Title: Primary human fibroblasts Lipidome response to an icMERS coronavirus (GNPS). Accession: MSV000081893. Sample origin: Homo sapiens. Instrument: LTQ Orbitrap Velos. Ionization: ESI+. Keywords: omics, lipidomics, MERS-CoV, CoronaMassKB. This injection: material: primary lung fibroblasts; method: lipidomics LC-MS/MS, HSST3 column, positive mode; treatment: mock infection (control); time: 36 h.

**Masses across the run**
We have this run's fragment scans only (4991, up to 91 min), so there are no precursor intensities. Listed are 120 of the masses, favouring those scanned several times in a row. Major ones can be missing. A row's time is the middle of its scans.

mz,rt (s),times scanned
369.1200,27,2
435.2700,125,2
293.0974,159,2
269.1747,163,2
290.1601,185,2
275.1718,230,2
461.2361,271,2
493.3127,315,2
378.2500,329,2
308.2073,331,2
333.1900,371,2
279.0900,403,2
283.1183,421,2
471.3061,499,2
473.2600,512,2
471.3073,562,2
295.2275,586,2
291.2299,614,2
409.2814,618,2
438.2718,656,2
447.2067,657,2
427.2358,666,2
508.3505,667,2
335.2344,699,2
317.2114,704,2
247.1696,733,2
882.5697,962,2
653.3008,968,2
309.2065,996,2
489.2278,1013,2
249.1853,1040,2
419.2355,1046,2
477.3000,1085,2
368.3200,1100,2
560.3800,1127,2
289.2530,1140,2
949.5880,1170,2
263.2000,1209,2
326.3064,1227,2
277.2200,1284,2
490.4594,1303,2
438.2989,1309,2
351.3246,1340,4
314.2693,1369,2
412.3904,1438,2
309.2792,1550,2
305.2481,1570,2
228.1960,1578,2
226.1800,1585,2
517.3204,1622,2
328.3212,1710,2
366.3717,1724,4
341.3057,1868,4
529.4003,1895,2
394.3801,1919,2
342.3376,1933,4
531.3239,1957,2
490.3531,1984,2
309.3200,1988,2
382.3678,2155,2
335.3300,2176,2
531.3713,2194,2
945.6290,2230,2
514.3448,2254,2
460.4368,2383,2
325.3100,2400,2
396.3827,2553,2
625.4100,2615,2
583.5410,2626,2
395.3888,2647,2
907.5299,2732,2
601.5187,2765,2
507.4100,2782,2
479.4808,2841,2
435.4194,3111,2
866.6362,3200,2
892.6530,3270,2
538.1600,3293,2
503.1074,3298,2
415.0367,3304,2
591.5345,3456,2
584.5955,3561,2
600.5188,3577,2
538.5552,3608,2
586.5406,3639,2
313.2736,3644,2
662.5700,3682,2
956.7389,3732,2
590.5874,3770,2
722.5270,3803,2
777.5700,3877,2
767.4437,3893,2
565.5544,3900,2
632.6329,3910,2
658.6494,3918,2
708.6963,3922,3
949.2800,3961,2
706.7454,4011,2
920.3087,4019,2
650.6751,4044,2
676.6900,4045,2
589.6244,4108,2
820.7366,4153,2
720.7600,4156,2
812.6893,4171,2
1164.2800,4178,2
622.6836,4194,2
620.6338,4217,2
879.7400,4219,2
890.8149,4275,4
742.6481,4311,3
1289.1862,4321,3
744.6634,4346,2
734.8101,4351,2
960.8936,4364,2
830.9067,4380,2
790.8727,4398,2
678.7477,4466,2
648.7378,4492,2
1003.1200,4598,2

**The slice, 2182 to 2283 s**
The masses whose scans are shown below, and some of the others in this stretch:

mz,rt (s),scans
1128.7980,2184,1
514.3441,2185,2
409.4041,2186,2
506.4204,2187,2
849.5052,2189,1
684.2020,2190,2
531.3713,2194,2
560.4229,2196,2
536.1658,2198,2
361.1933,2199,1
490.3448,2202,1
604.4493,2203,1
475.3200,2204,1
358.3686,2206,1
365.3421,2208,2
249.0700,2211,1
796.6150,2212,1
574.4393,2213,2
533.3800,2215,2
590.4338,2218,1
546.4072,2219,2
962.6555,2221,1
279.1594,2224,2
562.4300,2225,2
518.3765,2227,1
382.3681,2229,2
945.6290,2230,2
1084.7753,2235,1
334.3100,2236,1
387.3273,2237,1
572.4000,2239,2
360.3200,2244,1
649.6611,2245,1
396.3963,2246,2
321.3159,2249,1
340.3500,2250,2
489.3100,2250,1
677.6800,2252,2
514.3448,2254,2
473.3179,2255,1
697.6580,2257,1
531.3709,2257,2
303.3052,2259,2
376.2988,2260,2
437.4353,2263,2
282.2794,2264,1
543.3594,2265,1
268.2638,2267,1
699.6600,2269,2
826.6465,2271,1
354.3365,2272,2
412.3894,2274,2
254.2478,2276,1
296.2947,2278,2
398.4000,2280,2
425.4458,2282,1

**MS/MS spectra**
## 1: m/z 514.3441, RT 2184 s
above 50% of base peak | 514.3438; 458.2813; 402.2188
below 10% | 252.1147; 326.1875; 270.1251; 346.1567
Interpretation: Mass differences fit C4H8 to 458.2813. Tentative formulas, best first: C31H49NO3P+, score 0.14. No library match.

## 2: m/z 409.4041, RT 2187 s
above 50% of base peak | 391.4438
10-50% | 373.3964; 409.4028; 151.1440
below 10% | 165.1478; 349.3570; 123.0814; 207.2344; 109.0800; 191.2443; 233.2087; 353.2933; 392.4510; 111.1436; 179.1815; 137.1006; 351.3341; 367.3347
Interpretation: Composition C27H53O2+; not identified further. A better scan would help confirm this. Much of the strong signal is not assigned to this ion.

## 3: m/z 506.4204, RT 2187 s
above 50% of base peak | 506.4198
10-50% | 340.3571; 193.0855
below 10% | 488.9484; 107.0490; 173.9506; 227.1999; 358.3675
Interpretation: Best formula C31H55NO4 as [M+H]+; not identified further.
Fragment ions: 506.4198 precursor | 340.3571 C22H46NO+ | 193.0855 C11H13O3+ | 107.0490 C7H7O+

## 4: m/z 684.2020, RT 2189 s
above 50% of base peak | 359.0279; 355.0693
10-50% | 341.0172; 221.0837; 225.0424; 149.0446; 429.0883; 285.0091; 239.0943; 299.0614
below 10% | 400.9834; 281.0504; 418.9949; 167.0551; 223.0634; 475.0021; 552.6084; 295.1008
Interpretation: Reads as siloxane background ion. Estimated probability 0.95.

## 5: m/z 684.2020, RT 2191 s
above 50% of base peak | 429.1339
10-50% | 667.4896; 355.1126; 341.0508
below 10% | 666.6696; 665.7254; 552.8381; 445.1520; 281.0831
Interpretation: Reads as siloxane background ion. A better scan would help confirm this. Estimated probability 0.93.

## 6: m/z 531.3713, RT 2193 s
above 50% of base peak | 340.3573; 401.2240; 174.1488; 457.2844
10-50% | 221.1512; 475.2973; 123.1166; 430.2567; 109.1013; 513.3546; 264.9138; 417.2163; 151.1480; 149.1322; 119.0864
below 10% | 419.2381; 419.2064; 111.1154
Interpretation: Fragments with one fitting formula: 151.1480 C11H19+, 149.1322 C11H17+, 123.1166 C9H15+, 119.0864 C9H11+, 109.1013 C8H13+. No formula scored well. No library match.

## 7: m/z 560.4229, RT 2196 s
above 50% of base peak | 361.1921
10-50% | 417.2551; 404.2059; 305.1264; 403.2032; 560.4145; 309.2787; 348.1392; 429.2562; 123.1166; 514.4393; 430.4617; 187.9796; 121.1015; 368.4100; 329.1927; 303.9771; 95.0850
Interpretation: Fragments with one fitting formula: 123.1166 C9H15+, 121.1015 C9H13+, 95.0850 C7H11+. No formula scored well. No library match.

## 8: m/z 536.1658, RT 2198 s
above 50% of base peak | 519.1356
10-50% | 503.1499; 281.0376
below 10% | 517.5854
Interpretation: Reads as siloxane background ion. A better scan would help confirm this. Estimated probability 0.93.

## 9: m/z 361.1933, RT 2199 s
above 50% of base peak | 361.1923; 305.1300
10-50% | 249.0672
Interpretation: Likely formula C21H29O3P ([M+H]+, ion C21H30O3P+). Estimated probability 0.70. Likely class: Benzene and substituted derivatives.
Ranked candidates for C21H29O3P [M+H]+: CC(C)(C)c1ccc(OP(C)(=O)Oc2ccc(C(C)(C)C)cc2)cc1 (20%) | CC(C)(C)c1ccccc1OP(C)(=O)Oc1ccccc1C(C)(C)C (in silico) (4%) | none of these (76%)
Fragment ions: 361.1923 precursor | 305.1300 C17H22O3P+ (loss of C4H8) | 249.0672 C13H14O3P+

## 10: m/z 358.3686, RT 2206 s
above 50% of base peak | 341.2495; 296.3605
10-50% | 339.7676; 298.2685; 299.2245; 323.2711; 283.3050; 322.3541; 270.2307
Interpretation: Ion formula probably C22H48NO2+.

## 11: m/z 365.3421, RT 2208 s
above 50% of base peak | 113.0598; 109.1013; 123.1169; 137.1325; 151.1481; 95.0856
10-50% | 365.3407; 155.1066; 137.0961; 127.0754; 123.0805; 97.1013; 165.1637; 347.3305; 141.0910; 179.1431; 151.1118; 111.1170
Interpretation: Composition C24H45O2+; not identified further. Estimated probability 0.96.
Fragment ions: 365.3407 precursor | 347.3305 C24H43O+ (loss of H2O) | 179.1431 C12H19O+ | 165.1637 C12H21+ | 155.1066 C9H15O2+ | 151.1481 C11H19+ | 151.1118 C10H15O+ | 141.0910 C8H13O2+ | 137.1325 C10H17+ | 137.0961 C9H13O+ | 127.0754 C7H11O2+ | 123.1169 C9H15+ | 123.0805 C8H11O+ | 113.0598 C6H9O2+ | 111.1170 C8H15+ | 109.1013 C8H13+ | 97.1013 C7H13+ | 95.0856 C7H11+

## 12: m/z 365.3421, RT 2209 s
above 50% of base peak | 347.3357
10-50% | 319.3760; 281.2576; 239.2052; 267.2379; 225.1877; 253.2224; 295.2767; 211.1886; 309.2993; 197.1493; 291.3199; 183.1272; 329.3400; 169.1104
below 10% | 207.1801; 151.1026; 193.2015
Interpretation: Ion formula probably C24H45O2+. Much of the strong signal is not assigned to this ion.

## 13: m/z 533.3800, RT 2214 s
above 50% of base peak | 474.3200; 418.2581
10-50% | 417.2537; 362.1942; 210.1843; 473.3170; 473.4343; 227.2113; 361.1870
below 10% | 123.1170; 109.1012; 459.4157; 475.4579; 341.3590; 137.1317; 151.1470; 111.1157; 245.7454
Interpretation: Fragments with one fitting formula: 123.1170 C9H15+, 109.1012 C8H13+. No formula scored well. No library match.

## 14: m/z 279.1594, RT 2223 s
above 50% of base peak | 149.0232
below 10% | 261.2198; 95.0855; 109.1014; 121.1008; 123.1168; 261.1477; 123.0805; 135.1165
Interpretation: Tentative: Dibutyl phthalate (C16H22O4, [M+H]+), CCCCOC(=O)c1ccccc1C(=O)OCCCC, or a close isomer. Class: Benzene and substituted derivatives.
Fragment ions: 149.0232 C8H5O3+ | 135.1165 C10H15+ | 123.1168 C9H15+ | 123.0805 C8H11O+ | 121.1008 C9H13+ | 109.1014 C8H13+ | 95.0855 C7H11+

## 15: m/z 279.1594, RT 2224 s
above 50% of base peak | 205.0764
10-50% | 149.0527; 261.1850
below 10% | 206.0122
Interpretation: Composition C16H23O4+; not identified further. A better scan would help confirm this. Much of the strong signal is not assigned to this ion.

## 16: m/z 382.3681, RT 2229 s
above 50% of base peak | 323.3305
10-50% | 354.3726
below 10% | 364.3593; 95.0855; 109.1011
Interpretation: Likely formula C24H47NO2 ([M+H]+, ion C24H48NO2+). Estimated probability 0.94.
Fragment ions: 364.3593 C24H46NO+ (loss of H2O) | 354.3726 C23H48NO+ (loss of CO) | 323.3305 C22H43O+ (loss of C2H5NO)

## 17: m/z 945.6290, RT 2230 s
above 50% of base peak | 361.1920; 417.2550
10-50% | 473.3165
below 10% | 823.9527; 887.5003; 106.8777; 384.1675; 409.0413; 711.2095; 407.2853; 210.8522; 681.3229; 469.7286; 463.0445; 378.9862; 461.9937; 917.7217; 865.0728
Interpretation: Ion formula probably C58H91O6P2+. Estimated probability 0.65. Likely class: Benzene and substituted derivatives.
Ranked candidates for C29H45O3P [2M+H]+: bis(2,4-ditert-butylphenyl) methyl phosphite, COP(Oc1ccc(C(C)(C)C)cc1C(C)(C)C)Oc1ccc(C(C)(C)C)cc1C(C)(C)C (29%) | CC(C)(C)c1ccc(OP(C)(=O)Oc2ccc(C(C)(C)C)cc2C(C)(C)C)c(C(C)(C)C)c1 (11%) | none of these (60%)

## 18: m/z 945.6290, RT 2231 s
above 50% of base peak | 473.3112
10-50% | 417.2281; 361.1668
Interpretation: Ion formula probably C58H91O6P2+. This ion alone may not settle the call. Estimated probability 0.59.

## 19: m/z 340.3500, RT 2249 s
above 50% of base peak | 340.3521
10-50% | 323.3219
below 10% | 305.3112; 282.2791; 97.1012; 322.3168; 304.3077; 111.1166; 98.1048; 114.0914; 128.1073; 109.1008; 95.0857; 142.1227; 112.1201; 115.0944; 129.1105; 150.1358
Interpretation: Mass differences fit NH3 to 323.3219, H2O + NH3 to 305.3112. Fragments with one fitting formula: 111.1166 C8H15+, 109.1008 C8H13+, 97.1012 C7H13+, 95.0857 C7H11+. No formula scored well. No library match.

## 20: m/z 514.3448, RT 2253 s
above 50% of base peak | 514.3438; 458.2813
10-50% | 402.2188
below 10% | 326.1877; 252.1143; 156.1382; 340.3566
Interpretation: Ion formula probably C31H49NO3P+. This ion alone may not settle the call. Estimated probability 0.66.
Fragment ions: 514.3438 precursor | 458.2813 C27H41NO3P+ (loss of C4H8) | 402.2188 C23H33NO3P+ | 326.1877 C17H29NO3P+

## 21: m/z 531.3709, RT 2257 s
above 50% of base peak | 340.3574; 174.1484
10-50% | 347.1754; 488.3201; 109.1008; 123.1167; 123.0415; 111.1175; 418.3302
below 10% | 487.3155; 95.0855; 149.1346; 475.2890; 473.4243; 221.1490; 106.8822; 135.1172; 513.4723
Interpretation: Fragments with one fitting formula: 135.1172 C10H15+, 123.1167 C9H15+, 111.1175 C8H15+, 109.1008 C8H13+, 95.0855 C7H11+. No formula scored well. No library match.

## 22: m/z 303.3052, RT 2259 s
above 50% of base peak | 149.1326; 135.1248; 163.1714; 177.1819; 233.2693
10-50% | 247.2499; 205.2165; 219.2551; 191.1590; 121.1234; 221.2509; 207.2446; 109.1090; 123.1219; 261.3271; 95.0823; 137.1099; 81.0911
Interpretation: Ion formula probably C22H39+. Much of the strong signal is not assigned to this ion.

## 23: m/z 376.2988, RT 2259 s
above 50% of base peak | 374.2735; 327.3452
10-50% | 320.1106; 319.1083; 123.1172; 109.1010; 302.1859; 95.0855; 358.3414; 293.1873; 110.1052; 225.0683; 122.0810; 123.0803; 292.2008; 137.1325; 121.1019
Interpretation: Fragments with one fitting formula: 137.1325 C10H17+, 123.1172 C9H15+, 122.0810 C4H12NO3+, 121.1019 C9H13+, 109.1010 C8H13+, 95.0855 C7H11+. No formula scored well. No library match.

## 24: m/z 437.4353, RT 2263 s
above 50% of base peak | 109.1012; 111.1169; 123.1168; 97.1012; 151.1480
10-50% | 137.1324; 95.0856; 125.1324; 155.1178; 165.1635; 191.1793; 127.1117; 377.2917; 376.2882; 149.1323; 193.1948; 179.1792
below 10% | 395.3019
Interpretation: Likely formula C29H56O2 ([M+H]+, ion C29H57O2+). Estimated probability 0.86.
Fragment ions: 193.1948 C14H25+ | 191.1793 C14H23+ | 179.1792 C13H23+ | 165.1635 C12H21+ | 151.1480 C11H19+ | 149.1323 C11H17+ | 137.1324 C10H17+ | 127.1117 C8H15O+ | 125.1324 C9H17+ | 123.1168 C9H15+ | 111.1169 C8H15+ | 109.1012 C8H13+ | 97.1012 C7H13+ | 95.0856 C7H11+

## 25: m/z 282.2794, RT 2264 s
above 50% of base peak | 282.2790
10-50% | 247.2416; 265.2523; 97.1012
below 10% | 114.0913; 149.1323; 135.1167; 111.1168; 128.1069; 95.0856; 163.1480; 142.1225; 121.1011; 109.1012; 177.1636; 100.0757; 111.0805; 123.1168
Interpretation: FA 18:1 amide, C18H35NO, [M+H]+ (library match). Belongs to fatty acid amide.
Fragment ions: 282.2790 precursor | 265.2523 C18H33O+ (loss of NH3) | 247.2416 C18H31+ (loss of H2O + NH3) | 149.1323 C11H17+ | 142.1225 C8H16NO+ | 135.1167 C10H15+ | 128.1069 C7H14NO+ | 123.1168 C9H15+ | 121.1011 C9H13+ | 114.0913 C6H12NO+ | 111.1168 C8H15+ | 111.0805 C7H11O+ | 109.1012 C8H13+ | 100.0757 C5H10NO+ | 97.1012 C7H13+ | 95.0856 C7H11+

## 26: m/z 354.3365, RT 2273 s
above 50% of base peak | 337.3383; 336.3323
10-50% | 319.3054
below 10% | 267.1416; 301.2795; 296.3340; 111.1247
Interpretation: Ion formula probably C22H44NO2+. Much of the strong signal is not assigned to this ion.

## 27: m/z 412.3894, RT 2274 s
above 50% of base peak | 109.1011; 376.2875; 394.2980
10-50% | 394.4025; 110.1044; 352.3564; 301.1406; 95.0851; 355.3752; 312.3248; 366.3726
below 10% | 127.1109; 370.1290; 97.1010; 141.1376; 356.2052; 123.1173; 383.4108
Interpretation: Fragments with one fitting formula: 141.1376 C8H17N2+, 123.1173 C9H15+, 109.1011 C8H13+, 97.1010 C7H13+, 95.0851 C7H11+. No formula scored well. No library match.

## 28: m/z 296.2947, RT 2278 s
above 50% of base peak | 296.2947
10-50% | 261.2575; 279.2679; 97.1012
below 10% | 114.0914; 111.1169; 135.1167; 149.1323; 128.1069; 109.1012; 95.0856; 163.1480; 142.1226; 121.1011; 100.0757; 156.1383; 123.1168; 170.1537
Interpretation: Composition C19H38NO+; not identified further. Estimated probability 1.00.
Fragment ions: 296.2947 precursor | 279.2679 C19H35O+ (loss of NH3) | 261.2575 C19H33+ (loss of H2O + NH3) | 170.1537 C10H20NO+ | 156.1383 C9H18NO+ | 149.1323 C11H17+ | 142.1226 C8H16NO+ | 135.1167 C10H15+ | 128.1069 C7H14NO+ | 123.1168 C9H15+ | 121.1011 C9H13+ | 114.0914 C6H12NO+ | 111.1169 C8H15+ | 109.1012 C8H13+ | 100.0757 C5H10NO+ | 97.1012 C7H13+ | 95.0856 C7H11+

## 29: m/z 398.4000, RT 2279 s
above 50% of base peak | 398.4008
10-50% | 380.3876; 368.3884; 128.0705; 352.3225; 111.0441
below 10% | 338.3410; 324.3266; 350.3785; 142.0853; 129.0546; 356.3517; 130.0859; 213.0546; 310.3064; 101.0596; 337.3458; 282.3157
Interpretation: Ion formula probably C25H52NO2+. Estimated probability 0.82.
Fragment ions: 398.4008 precursor | 380.3876 C25H50NO+ (loss of H2O) | 368.3884 C24H50NO+ (loss of CH2O) | 356.3517 C22H46NO2+ (loss of C3H6) | 350.3785 C24H48N+ (loss of CH4O2) | 338.3410 C22H44NO+ (loss of C3H8O) | 337.3458 C23H45O+ (loss of C2H7NO) | 324.3266 C21H42NO+ (loss of C4H10O) | 282.3157 C19H40N+ | 130.0859 C6H12NO2+ | 101.0596 C5H9O2+

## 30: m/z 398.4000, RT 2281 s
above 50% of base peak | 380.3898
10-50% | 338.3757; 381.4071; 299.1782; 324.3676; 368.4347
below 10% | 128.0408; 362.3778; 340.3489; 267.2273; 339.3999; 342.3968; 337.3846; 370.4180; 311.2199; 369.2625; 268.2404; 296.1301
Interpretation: Composition C25H52NO2+; not identified further. Estimated probability 0.92.
Fragment ions: 380.3898 C25H50NO+ (loss of H2O) | 362.3778 C25H48N+ (loss of 2 H2O) | 339.3999 C24H51+ (loss of CHNO2) | 338.3757 C23H48N+ (loss of C2H4O2) | 337.3846 C24H49+ (loss of CH3NO2)

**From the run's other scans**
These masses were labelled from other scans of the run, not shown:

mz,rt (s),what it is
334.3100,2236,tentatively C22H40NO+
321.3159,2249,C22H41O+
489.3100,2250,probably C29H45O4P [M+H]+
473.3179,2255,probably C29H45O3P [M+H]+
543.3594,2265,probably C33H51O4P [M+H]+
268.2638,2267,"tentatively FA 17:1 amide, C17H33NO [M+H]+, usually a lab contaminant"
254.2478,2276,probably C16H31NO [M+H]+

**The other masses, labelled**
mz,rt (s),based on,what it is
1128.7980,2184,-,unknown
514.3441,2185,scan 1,unknown
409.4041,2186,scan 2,probably C27H53O2+ (the spectrum may be mixed)
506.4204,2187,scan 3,probably C31H55NO4 [M+H]+
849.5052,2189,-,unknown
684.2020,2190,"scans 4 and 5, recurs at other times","probably a siloxane background ion (perhaps background, or a peak's tail)"
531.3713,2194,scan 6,unknown
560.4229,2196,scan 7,unknown
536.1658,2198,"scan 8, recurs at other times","probably a siloxane background ion (perhaps background, or a peak's tail)"
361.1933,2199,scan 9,probably C21H29O3P [M+H]+
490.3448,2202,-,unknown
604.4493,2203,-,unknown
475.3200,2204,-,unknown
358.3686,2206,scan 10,tentatively C22H48NO2+
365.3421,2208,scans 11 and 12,C24H45O2+
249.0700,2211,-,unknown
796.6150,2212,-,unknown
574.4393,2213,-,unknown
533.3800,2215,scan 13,unknown
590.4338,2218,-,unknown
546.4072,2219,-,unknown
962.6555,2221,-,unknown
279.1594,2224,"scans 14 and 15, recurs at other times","tentatively Dibutyl phthalate or an isomer, C16H22O4 [M+H]+, usually a lab contaminant (perhaps background, or a peak's tail)"
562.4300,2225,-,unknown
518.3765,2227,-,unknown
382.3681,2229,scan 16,probably C24H47NO2 [M+H]+
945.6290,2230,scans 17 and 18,tentatively C58H91O6P2+
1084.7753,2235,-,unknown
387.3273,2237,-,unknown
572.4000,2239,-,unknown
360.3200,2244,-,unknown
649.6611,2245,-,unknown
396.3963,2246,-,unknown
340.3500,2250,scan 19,unknown
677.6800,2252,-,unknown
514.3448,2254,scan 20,tentatively C31H49NO3P+
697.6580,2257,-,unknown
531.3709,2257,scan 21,unknown
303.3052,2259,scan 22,tentatively C22H39+ (the spectrum may be mixed)
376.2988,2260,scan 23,unknown
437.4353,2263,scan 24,probably C29H56O2 [M+H]+
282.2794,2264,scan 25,"putatively FA 18:1 amide, C18H35NO [M+H]+, usually a lab contaminant"
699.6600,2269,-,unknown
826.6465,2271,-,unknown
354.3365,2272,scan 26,tentatively C22H44NO2+ (the spectrum may be mixed)
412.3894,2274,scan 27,unknown
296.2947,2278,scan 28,C19H38NO+
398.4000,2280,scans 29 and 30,tentatively C25H52NO2+
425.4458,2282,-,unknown